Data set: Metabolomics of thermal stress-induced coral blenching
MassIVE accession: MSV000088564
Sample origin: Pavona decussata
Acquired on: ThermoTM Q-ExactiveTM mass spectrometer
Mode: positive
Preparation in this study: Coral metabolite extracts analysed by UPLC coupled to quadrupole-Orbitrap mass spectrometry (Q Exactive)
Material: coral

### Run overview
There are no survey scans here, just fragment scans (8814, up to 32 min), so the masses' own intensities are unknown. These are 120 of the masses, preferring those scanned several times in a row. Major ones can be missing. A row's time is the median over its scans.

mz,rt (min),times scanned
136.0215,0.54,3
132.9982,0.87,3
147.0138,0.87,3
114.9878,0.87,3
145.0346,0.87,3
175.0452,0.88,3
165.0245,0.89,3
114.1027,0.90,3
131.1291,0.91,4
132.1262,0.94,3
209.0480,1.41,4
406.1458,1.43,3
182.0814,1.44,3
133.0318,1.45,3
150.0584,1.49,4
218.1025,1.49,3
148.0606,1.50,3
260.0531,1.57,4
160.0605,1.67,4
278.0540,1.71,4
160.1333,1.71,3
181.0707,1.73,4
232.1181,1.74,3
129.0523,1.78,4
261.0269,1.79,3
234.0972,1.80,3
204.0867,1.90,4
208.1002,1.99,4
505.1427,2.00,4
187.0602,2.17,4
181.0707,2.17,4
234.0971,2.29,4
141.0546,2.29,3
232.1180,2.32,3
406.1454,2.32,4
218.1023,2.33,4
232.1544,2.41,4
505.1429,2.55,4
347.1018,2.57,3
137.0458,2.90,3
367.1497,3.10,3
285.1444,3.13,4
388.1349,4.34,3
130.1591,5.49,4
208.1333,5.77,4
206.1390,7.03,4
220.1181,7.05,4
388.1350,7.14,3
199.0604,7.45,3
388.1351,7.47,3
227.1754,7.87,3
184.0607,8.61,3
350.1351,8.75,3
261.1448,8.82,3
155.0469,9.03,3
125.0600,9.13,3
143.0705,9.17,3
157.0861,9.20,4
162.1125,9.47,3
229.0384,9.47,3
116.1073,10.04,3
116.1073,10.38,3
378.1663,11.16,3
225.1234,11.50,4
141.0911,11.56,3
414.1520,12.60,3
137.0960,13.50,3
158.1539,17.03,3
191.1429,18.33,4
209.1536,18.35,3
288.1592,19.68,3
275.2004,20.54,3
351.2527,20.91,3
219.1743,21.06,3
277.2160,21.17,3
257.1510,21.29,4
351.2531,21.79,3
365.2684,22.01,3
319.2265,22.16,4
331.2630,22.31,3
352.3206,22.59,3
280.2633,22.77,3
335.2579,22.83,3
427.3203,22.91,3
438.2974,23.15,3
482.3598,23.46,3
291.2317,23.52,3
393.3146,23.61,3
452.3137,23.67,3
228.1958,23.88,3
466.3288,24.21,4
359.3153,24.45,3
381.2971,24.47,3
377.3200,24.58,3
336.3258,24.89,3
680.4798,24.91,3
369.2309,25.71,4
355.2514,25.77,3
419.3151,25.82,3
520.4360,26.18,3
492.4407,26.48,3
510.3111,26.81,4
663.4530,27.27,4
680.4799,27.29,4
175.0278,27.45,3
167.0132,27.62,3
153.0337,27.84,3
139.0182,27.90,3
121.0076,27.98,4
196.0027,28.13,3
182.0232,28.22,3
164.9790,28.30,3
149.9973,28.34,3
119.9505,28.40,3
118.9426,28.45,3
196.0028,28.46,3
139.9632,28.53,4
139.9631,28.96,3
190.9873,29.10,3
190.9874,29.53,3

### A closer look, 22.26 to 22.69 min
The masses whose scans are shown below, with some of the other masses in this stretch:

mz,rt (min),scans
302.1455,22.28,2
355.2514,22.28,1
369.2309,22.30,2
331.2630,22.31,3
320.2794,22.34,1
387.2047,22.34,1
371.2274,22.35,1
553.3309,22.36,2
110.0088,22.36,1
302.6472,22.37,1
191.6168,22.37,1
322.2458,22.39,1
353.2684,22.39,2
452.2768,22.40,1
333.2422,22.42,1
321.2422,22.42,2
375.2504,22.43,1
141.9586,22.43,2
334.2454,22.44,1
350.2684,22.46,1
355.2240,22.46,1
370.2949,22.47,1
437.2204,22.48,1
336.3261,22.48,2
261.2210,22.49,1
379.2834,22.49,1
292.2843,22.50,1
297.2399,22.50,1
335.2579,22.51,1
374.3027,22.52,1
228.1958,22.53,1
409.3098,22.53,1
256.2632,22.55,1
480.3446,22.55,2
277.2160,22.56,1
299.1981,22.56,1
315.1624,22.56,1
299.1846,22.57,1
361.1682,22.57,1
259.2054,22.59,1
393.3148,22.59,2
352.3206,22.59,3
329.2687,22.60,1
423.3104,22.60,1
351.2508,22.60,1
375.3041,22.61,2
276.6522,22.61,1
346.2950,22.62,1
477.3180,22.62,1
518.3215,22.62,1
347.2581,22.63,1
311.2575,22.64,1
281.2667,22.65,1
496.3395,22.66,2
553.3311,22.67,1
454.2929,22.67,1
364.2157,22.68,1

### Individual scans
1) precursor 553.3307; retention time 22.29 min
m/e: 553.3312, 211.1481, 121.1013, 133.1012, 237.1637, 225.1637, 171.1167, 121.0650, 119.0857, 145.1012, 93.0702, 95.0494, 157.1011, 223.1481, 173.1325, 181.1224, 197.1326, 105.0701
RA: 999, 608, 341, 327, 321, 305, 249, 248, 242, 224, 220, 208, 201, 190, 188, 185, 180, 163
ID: Candidate ion formulas, none certain: C37H45O4+ 0.86. If right, neutral C37H44O4, [M+H]+. Assuming C37H45O4+: assigned ions: 237.1637 C18H21+, 225.1637 C17H21+, 223.1481 C17H19+, 211.1481 C16H19+, 197.1326 C15H17+, 181.1224 C11H17O2+, 173.1325 C13H17+, 171.1167 C13H15+, 157.1011 C12H13+, 145.1012 C11H13+, 133.1012 C10H13+, 121.1013 C9H13+, 121.0650 C8H9O+, 119.0857 C9H11+, 105.0701 C8H9+, 95.0494 C6H7O+, 93.0702 C7H9+.

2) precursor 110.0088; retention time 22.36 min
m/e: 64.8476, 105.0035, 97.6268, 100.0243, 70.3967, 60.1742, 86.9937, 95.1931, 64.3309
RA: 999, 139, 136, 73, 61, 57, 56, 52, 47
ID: Reads as magnesium adduct ion (MgC3H4NO2+).

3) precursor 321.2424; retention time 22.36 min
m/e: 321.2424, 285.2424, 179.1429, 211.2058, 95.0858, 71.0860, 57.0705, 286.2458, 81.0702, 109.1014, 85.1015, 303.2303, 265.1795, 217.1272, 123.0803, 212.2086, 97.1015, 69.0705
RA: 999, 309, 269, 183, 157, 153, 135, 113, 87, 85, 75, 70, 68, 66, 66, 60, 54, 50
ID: The ion is C20H33O3+. A better scan would help confirm this.
Fragment ions:
- m/z 321.2424 C20H33O3+ precursor
- m/z 265.1795 C16H25O3+ (C4H8 lost)
- m/z 211.2058 C14H27O+
- m/z 179.1429 C12H19O+
- m/z 123.0803 C8H11O+
- m/z 109.1014 C8H13+
- m/z 97.1015 C7H13+
- m/z 95.0858 C7H11+
- m/z 85.1015 C6H13+
- m/z 81.0702 C6H9+
- m/z 71.0860 C5H11+
- m/z 69.0705 C5H9+
- m/z 57.0705 C4H9+

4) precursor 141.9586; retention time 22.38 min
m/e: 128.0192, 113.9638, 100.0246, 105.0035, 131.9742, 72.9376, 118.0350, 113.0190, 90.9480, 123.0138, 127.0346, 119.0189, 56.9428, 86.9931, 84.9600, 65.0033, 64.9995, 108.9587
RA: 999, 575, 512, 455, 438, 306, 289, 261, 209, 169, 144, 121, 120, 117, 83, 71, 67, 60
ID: Reads as iron adduct ion (FeC3H4NO2+).

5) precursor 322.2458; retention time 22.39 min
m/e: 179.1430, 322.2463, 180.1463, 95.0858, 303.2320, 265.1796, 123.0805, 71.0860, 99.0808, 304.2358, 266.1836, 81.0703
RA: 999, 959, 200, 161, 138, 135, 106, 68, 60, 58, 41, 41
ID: Tentative composition C20H33O3+. What was isolated is the M+1 isotope of that ion.

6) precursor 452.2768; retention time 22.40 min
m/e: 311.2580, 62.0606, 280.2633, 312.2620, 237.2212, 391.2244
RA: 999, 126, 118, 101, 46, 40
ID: Lipid: LPE 16:1 (C21H42NO7P, [M+H]+). The chain is known only by its carbons and double bonds.
Fragment ions:
- m/z 391.2244 C19H36O6P+ (C2H7NO lost)
- m/z 311.2580 C19H35O3+
- m/z 280.2633 C18H34NO+
- m/z 237.2212 C16H29O+
- m/z 62.0606 C2H8NO+

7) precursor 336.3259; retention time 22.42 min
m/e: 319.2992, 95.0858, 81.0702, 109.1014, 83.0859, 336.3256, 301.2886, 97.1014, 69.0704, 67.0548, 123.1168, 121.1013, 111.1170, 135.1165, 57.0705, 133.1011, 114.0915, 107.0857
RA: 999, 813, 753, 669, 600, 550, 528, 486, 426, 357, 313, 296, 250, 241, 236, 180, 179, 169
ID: C22H42NO+; most likely C22H41NO as [M+H]+. No structure assigned.
Fragment ions:
- m/z 336.3256 C22H42NO+ precursor
- m/z 319.2992 C22H39O+ (NH3 lost)
- m/z 301.2886 C22H37+ (H2O + NH3 lost)
- m/z 135.1165 C10H15+
- m/z 133.1011 C10H13+
- m/z 123.1168 C9H15+
- m/z 121.1013 C9H13+
- m/z 114.0915 C6H12NO+
- m/z 111.1170 C8H15+
- m/z 109.1014 C8H13+
- m/z 107.0857 C8H11+
- m/z 97.1014 C7H13+
- m/z 95.0858 C7H11+
- m/z 83.0859 C6H11+
- m/z 81.0702 C6H9+
- m/z 69.0704 C5H9+
- m/z 67.0548 C5H7+
- m/z 57.0705 C4H9+

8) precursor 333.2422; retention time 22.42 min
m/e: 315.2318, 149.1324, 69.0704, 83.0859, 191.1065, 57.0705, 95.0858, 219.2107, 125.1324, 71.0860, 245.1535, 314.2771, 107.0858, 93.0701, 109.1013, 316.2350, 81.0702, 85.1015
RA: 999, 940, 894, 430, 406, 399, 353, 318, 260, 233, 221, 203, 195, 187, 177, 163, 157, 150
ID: The ion is C21H33O3+.
Fragment ions:
- m/z 315.2318 C21H31O2+ (H2O lost)
- m/z 245.1535 C16H21O2+ (C5H12O lost)
- m/z 219.2107 C16H27+
- m/z 191.1065 C12H15O2+
- m/z 149.1324 C11H17+
- m/z 125.1324 C9H17+
- m/z 109.1013 C8H13+
- m/z 107.0858 C8H11+
- m/z 95.0858 C7H11+
- m/z 93.0701 C7H9+
- m/z 85.1015 C6H13+
- m/z 83.0859 C6H11+
- m/z 81.0702 C6H9+
- m/z 71.0860 C5H11+
- m/z 69.0704 C5H9+
- m/z 57.0705 C4H9+

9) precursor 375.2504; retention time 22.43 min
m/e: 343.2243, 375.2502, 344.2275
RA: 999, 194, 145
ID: Tentative composition C21H36NaO4+. Likely class: Prenol lipids.
Fragment ions:
- m/z 375.2502 C21H36NaO4+ precursor
- m/z 343.2243 C20H32NaO3+ (CH4O lost)

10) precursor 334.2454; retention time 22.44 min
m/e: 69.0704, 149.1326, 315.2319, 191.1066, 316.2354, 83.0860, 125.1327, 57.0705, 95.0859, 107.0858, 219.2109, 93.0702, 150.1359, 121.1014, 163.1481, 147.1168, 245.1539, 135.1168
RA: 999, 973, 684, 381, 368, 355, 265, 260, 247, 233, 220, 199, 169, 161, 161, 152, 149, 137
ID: Tentative composition C21H33O3+. What was isolated is the M+1 isotope of that ion.

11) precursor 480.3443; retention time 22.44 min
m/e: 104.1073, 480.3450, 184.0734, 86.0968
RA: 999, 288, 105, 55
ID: The ion is C24H51NO6P+. Likely class: Glycerophospholipids.
Fragment ions:
- m/z 480.3450 C24H51NO6P+ precursor
- m/z 184.0734 C5H15NO4P+
- m/z 104.1073 C5H14NO+
- m/z 86.0968 C5H12N+

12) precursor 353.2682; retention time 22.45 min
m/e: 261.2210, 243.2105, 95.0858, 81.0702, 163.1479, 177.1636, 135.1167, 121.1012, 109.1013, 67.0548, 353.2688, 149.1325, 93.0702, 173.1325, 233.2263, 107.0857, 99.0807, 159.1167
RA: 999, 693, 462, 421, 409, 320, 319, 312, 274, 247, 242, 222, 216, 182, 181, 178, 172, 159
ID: A weak lead: MG 18:3, C21H36O4, [M+H]+.
Fragment ions:
- m/z 353.2688 C21H37O4+ precursor
- m/z 261.2210 C18H29O+ (C3H8O3 lost)
- m/z 243.2105 C18H27+
- m/z 233.2263 C17H29+
- m/z 177.1636 C13H21+
- m/z 173.1325 C13H17+
- m/z 163.1479 C12H19+
- m/z 159.1167 C12H15+
- m/z 149.1325 C11H17+
- m/z 135.1167 C10H15+
- m/z 121.1012 C9H13+
- m/z 109.1013 C8H13+
- m/z 107.0857 C8H11+
- m/z 99.0807 C6H11O+
- m/z 95.0858 C7H11+
- m/z 93.0702 C7H9+
- m/z 81.0702 C6H9+
- m/z 67.0548 C5H7+

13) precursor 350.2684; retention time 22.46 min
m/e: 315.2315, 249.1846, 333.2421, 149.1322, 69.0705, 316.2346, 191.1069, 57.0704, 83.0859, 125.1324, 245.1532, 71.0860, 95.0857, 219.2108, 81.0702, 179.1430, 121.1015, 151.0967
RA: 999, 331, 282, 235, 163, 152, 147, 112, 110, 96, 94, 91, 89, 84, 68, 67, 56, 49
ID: The ion is C21H36NO3+.
Fragment ions:
- m/z 333.2421 C21H33O3+ (NH3 lost)
- m/z 315.2315 C21H31O2+ (H2O + NH3 lost)
- m/z 249.1846 C16H25O2+
- m/z 219.2108 C16H27+
- m/z 191.1069 C12H15O2+
- m/z 179.1430 C12H19O+
- m/z 149.1322 C11H17+
- m/z 125.1324 C9H17+
- m/z 121.1015 C9H13+
- m/z 95.0857 C7H11+
- m/z 83.0859 C6H11+
- m/z 81.0702 C6H9+
- m/z 71.0860 C5H11+
- m/z 69.0705 C5H9+
- m/z 57.0704 C4H9+

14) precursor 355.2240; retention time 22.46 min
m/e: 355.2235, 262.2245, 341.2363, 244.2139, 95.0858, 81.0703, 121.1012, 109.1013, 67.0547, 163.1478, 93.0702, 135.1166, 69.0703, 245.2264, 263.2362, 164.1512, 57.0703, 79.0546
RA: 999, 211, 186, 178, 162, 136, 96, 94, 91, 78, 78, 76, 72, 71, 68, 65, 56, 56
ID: C21H32NaO3+; most likely C21H32O3 as [M+Na]+. No structure assigned. Another ion of the same compound would help confirm this.
Fragment ions:
- m/z 355.2235 C21H32NaO3+ precursor
- m/z 245.2264 C18H29+
- m/z 163.1478 C12H19+
- m/z 135.1166 C10H15+
- m/z 121.1012 C9H13+
- m/z 109.1013 C8H13+
- m/z 95.0858 C7H11+
- m/z 93.0702 C7H9+
- m/z 81.0703 C6H9+
- m/z 79.0546 C6H7+
- m/z 69.0703 C5H9+
- m/z 67.0547 C5H7+
- m/z 57.0703 C4H9+

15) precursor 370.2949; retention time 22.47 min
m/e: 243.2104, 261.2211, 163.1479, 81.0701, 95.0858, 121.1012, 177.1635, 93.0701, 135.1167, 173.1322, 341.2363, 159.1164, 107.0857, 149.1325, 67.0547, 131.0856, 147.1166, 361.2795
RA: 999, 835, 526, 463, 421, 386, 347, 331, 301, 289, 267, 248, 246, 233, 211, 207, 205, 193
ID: Appears at about the same time as scan 12, and the two masses fit one molecule, C21H36O4, as [M+H]+ there and [M+NH4]+ here. A weak lead: MG 18:3, C21H36O4, [M+NH4]+.
Fragment ions:
- m/z 261.2211 C18H29O+
- m/z 243.2104 C18H27+
- m/z 177.1635 C13H21+
- m/z 173.1322 C13H17+
- m/z 163.1479 C12H19+
- m/z 159.1164 C12H15+
- m/z 149.1325 C11H17+
- m/z 147.1166 C11H15+
- m/z 135.1167 C10H15+
- m/z 131.0856 C10H11+
- m/z 121.1012 C9H13+
- m/z 107.0857 C8H11+
- m/z 95.0858 C7H11+
- m/z 93.0701 C7H9+
- m/z 81.0701 C6H9+
- m/z 67.0547 C5H7+

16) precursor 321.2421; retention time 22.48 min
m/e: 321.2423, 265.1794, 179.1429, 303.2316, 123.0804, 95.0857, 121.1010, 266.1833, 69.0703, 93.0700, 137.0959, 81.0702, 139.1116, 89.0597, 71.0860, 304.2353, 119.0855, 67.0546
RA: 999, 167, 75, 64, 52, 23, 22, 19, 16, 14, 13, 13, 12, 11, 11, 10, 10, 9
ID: The ion is C20H33O3+.
Fragment ions:
- m/z 321.2423 C20H33O3+ precursor
- m/z 303.2316 C20H31O2+ (H2O lost)
- m/z 265.1794 C16H25O3+ (C4H8 lost)
- m/z 179.1429 C12H19O+
- m/z 139.1116 C9H15O+
- m/z 137.0959 C9H13O+
- m/z 123.0804 C8H11O+
- m/z 121.1010 C9H13+
- m/z 119.0855 C9H11+
- m/z 95.0857 C7H11+
- m/z 93.0700 C7H9+
- m/z 81.0702 C6H9+
- m/z 71.0860 C5H11+
- m/z 69.0703 C5H9+
- m/z 67.0546 C5H7+

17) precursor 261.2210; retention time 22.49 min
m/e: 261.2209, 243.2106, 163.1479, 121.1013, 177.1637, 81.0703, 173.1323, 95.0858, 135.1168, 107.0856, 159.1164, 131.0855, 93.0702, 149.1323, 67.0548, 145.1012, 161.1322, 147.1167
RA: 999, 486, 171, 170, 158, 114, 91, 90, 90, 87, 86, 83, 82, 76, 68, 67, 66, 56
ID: The ion is C18H29O+. Likely class: Fatty Acyls.
Fragment ions:
- m/z 261.2209 C18H29O+ precursor
- m/z 243.2106 C18H27+ (H2O lost)
- m/z 177.1637 C13H21+ (C5H8O lost)
- m/z 173.1323 C13H17+ (C5H12O lost)
- m/z 163.1479 C12H19+ (C6H10O lost)
- m/z 161.1322 C12H17+
- m/z 159.1164 C12H15+
- m/z 149.1323 C11H17+
- m/z 147.1167 C11H15+
- m/z 145.1012 C11H13+
- m/z 135.1168 C10H15+
- m/z 131.0855 C10H11+
- m/z 121.1013 C9H13+
- m/z 107.0856 C8H11+
- m/z 95.0858 C7H11+
- m/z 93.0702 C7H9+
- m/z 81.0703 C6H9+
- m/z 67.0548 C5H7+

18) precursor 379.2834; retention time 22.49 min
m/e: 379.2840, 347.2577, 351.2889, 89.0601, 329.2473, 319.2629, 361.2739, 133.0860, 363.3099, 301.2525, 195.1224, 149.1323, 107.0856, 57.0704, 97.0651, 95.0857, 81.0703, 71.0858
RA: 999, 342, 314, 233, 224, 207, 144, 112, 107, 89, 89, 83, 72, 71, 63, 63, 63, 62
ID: Tentative composition C23H39O4+.
Fragment ions:
- m/z 379.2840 C23H39O4+ precursor
- m/z 361.2739 C23H37O3+ (H2O lost)
- m/z 351.2889 C22H39O3+ (CO lost)
- m/z 347.2577 C22H35O3+ (CH4O lost)
- m/z 329.2473 C22H33O2+
- m/z 319.2629 C21H35O2+ (C2H4O2 lost)
- m/z 301.2525 C21H33O+ (C2H6O3 lost)
- m/z 149.1323 C11H17+
- m/z 107.0856 C8H11+
- m/z 97.0651 C6H9O+
- m/z 95.0857 C7H11+
- m/z 81.0703 C6H9+
- m/z 71.0858 C5H11+
- m/z 57.0704 C4H9+

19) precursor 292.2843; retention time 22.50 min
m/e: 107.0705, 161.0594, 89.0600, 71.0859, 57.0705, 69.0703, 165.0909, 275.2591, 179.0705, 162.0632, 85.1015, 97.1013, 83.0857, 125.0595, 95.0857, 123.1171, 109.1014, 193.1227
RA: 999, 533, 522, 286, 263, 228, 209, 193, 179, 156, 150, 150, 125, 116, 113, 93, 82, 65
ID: C16H38NO3+; most likely C16H34O3 as [M+NH4]+. No structure assigned.
Fragment ions:
- m/z 275.2591 C16H35O3+ (NH3 lost)
- m/z 123.1171 C9H15+
- m/z 109.1014 C8H13+
- m/z 107.0705 C4H11O3+
- m/z 97.1013 C7H13+
- m/z 95.0857 C7H11+
- m/z 85.1015 C6H13+
- m/z 83.0857 C6H11+
- m/z 71.0859 C5H11+
- m/z 69.0703 C5H9+
- m/z 57.0705 C4H9+
Ranked candidates for C16H34O3 [M+NH4]+:
- 2-(2-dodecoxyethoxy)ethanol, CCCCCCCCCCCCOCCOCCO 0.40
- 2-[2-(9-methylundecoxy)ethoxy]ethanol, CCC(C)CCCCCCCCOCCOCCO 0.04
- something else 0.56

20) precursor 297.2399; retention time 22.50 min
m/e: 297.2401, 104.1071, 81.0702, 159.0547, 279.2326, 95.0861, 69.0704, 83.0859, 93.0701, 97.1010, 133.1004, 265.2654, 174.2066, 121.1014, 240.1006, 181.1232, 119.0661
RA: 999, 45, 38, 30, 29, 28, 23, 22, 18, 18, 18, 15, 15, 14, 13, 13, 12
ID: Comes out with scan 19, and together they fit one molecule, C16H34O3, as [M+NH4]+ there and [M+Na]+ here. That would make the ion C16H34NaO3+.

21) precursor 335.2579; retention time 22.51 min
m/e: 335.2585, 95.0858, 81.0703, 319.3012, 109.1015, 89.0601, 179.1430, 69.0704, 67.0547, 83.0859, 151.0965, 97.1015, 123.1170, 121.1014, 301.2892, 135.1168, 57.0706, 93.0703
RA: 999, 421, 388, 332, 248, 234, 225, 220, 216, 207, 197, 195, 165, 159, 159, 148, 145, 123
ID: The ion is C21H35O3+.
Fragment ions:
- m/z 335.2585 C21H35O3+ precursor
- m/z 179.1430 C12H19O+
- m/z 135.1168 C10H15+
- m/z 123.1170 C9H15+
- m/z 121.1014 C9H13+
- m/z 109.1015 C8H13+
- m/z 97.1015 C7H13+
- m/z 95.0858 C7H11+
- m/z 93.0703 C7H9+
- m/z 83.0859 C6H11+
- m/z 81.0703 C6H9+
- m/z 69.0704 C5H9+
- m/z 67.0547 C5H7+
- m/z 57.0706 C4H9+

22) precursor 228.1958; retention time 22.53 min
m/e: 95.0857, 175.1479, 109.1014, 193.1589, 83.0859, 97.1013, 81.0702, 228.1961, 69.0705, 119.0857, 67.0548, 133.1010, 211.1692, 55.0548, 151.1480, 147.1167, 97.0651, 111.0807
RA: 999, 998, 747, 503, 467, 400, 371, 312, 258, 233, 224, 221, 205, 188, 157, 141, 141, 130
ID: The ion is C13H26NO2+.
Fragment ions:
- m/z 228.1961 C13H26NO2+ precursor
- m/z 211.1692 C13H23O2+ (NH3 lost)
- m/z 193.1589 C13H21O+ (H2O + NH3 lost)
- m/z 175.1479 C13H19+ (2 H2O + NH3 lost)
- m/z 151.1480 C11H19+ (C2H7NO2 lost)
- m/z 147.1167 C11H15+
- m/z 133.1010 C10H13+
- m/z 119.0857 C9H11+
- m/z 111.0807 C7H11O+
- m/z 109.1014 C8H13+
- m/z 97.1013 C7H13+
- m/z 97.0651 C6H9O+
- m/z 95.0857 C7H11+
- m/z 83.0859 C6H11+
- m/z 81.0702 C6H9+
- m/z 69.0705 C5H9+
- m/z 67.0548 C5H7+
- m/z 55.0548 C4H7+

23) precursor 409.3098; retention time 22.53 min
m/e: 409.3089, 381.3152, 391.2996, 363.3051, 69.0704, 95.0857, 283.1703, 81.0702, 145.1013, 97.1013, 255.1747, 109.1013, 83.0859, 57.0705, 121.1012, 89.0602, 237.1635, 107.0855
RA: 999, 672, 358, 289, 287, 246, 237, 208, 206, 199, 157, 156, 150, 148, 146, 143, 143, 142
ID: The ion is C28H41O2+.
Fragment ions:
- m/z 409.3089 C28H41O2+ precursor
- m/z 391.2996 C28H39O+ (H2O lost)
- m/z 381.3152 C27H41O+ (CO lost)
- m/z 363.3051 C27H39+ (CH2O2 lost)
- m/z 283.1703 C19H23O2+
- m/z 255.1747 C18H23O+
- m/z 237.1635 C18H21+
- m/z 145.1013 C11H13+
- m/z 121.1012 C9H13+
- m/z 109.1013 C8H13+
- m/z 107.0855 C8H11+
- m/z 97.1013 C7H13+
- m/z 95.0857 C7H11+
- m/z 83.0859 C6H11+
- m/z 81.0702 C6H9+
- m/z 69.0704 C5H9+
- m/z 57.0705 C4H9+

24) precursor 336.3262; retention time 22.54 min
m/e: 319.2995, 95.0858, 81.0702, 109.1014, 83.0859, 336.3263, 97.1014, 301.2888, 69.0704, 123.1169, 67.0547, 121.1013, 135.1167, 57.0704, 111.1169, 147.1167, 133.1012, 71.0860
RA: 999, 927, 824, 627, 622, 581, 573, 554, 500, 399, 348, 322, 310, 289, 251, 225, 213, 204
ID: C22H42NO+; most likely C22H41NO as [M+H]+. No structure assigned.
Fragment ions:
- m/z 336.3263 C22H42NO+ precursor
- m/z 319.2995 C22H39O+ (NH3 lost)
- m/z 301.2888 C22H37+ (H2O + NH3 lost)
- m/z 147.1167 C11H15+
- m/z 135.1167 C10H15+
- m/z 133.1012 C10H13+
- m/z 123.1169 C9H15+
- m/z 121.1013 C9H13+
- m/z 111.1169 C8H15+
- m/z 109.1014 C8H13+
- m/z 97.1014 C7H13+
- m/z 95.0858 C7H11+
- m/z 83.0859 C6H11+
- m/z 81.0702 C6H9+
- m/z 71.0860 C5H11+
- m/z 69.0704 C5H9+
- m/z 67.0547 C5H7+
- m/z 57.0704 C4H9+

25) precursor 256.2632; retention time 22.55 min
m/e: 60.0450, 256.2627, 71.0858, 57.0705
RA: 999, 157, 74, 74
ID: [M+H]+ of C16H33NO; probably N-tetradecylacetamide, CCCCCCCCCCCCCCNC(C)=O or a near isomer.
Fragment ions:
- m/z 256.2627 C16H34NO+ precursor
- m/z 71.0858 C5H11+
- m/z 60.0450 C2H6NO+
- m/z 57.0705 C4H9+

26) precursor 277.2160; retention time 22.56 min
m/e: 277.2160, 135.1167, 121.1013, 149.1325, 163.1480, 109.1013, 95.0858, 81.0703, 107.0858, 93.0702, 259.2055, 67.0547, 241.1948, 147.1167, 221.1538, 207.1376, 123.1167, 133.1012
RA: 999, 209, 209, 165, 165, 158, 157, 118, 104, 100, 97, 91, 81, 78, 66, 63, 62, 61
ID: The ion is C18H29O2+.
Fragment ions:
- m/z 277.2160 C18H29O2+ precursor
- m/z 259.2055 C18H27O+ (H2O lost)
- m/z 241.1948 C18H25+ (2 H2O lost)
- m/z 221.1538 C14H21O2+ (C4H8 lost)
- m/z 207.1376 C13H19O2+ (C5H10 lost)
- m/z 163.1480 C12H19+
- m/z 149.1325 C11H17+
- m/z 147.1167 C11H15+
- m/z 135.1167 C10H15+
- m/z 133.1012 C10H13+
- m/z 123.1167 C9H15+
- m/z 121.1013 C9H13+
- m/z 109.1013 C8H13+
- m/z 107.0858 C8H11+
- m/z 95.0858 C7H11+
- m/z 93.0702 C7H9+
- m/z 81.0703 C6H9+
- m/z 67.0547 C5H7+

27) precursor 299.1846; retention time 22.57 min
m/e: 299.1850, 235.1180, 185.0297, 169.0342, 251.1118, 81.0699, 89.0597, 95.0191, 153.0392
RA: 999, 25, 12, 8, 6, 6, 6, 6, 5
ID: Small ions: 89.0597 C4H9O2+, 81.0699 C6H9+.

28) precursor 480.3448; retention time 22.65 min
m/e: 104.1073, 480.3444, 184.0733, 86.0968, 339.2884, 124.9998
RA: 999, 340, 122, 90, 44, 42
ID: The ion is C24H51NO6P+.
Fragment ions:
- m/z 480.3444 C24H51NO6P+ precursor
- m/z 184.0733 C5H15NO4P+
- m/z 124.9998 C2H6O4P+
- m/z 104.1073 C5H14NO+
- m/z 86.0968 C5H12N+

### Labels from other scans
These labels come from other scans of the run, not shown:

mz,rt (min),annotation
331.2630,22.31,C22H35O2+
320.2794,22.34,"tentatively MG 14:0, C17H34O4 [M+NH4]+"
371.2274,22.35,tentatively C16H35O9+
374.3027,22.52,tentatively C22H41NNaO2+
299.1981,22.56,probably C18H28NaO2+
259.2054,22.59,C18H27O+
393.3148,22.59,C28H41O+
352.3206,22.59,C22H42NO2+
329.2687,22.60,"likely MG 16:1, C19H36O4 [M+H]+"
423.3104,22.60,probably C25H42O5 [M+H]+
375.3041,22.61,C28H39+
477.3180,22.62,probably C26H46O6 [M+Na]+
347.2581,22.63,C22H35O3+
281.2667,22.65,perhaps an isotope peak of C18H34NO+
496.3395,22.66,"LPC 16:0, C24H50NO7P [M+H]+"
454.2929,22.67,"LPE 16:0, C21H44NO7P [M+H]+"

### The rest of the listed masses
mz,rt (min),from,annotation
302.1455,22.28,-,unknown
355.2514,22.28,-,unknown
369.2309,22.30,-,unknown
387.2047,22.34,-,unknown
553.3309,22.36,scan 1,unknown
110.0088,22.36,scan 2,probably a magnesium adduct ion
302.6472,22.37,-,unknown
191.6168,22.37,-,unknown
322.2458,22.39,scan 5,perhaps an isotope peak of C20H33O3+
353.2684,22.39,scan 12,"tentatively MG 18:3, C21H36O4 [M+H]+"
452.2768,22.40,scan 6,"LPE 16:1, C21H42NO7P [M+H]+"
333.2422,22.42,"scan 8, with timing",probably [M+H]+ of the molecule that gives 355.2240 (C21H32O3)
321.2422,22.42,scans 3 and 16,probably C20H33O3+
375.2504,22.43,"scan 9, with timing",probably [M+Na]+ of the molecule that gives 353.2684 (tentatively MG 18:3)
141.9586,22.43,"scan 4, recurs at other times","probably an iron adduct ion (perhaps background, or a peak's tail)"
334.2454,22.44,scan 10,perhaps an isotope peak of C21H33O3+
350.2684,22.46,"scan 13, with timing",probably [M+NH4]+ of the molecule that gives 355.2240 (C21H32O3)
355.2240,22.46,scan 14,probably C21H32O3 [M+Na]+
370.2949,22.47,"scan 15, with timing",probably [M+NH4]+ of the molecule that gives 353.2684 (tentatively MG 18:3)
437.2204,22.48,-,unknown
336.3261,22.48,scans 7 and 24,probably C22H41NO [M+H]+
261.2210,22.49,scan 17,C18H29O+
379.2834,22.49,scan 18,tentatively C23H39O4+
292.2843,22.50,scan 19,probably C16H34O3 [M+NH4]+
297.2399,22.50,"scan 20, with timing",probably [M+Na]+ of the molecule that gives 292.2843 (C16H34O3)
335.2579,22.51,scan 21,C21H35O3+
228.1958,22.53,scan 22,C13H26NO2+
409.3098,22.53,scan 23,C28H41O2+
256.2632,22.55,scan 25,"likely N-tetradecylacetamide or an isomer, C16H33NO [M+H]+, usually a lab contaminant"
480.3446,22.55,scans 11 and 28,C24H51NO6P+
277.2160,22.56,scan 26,C18H29O2+
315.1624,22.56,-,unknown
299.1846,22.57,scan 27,unknown
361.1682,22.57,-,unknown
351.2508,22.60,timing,probably [M+Na]+ of the molecule that gives 329.2687 (likely MG 16:1)
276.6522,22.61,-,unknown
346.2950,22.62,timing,probably [M+NH4]+ of the molecule that gives 329.2687 (likely MG 16:1)
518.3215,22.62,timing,probably [M+Na]+ of the molecule that gives 496.3395 (LPC 16:0)
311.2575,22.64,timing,probably [M+H-H2O]+ of the molecule that gives 329.2687 (likely MG 16:1)
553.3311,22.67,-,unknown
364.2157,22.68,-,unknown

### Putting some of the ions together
- At 22.39 min, 3 masses probably come from one molecule, tentatively MG 18:3 (C21H36O4): 353.2684 [M+H]+, 375.2504 [M+Na]+ and 370.2949 [M+NH4]+.
- At 22.46 min, 3 masses probably come from one molecule, C21H32O3: 355.2240 [M+Na]+, 333.2422 [M+H]+ and 350.2684 [M+NH4]+.
- At 22.50 min, 2 masses probably come from one molecule, C16H34O3: 292.2843 [M+NH4]+ and 297.2399 [M+Na]+.
- At 22.60 min, 4 masses probably come from one molecule, likely MG 16:1 (C19H36O4): 329.2687 [M+H]+, 351.2508 [M+Na]+, 346.2950 [M+NH4]+ and 311.2575 [M+H-H2O]+.
- At 22.66 min, 2 masses probably come from one molecule, LPC 16:0 (C24H50NO7P): 496.3395 [M+H]+ and 518.3215 [M+Na]+.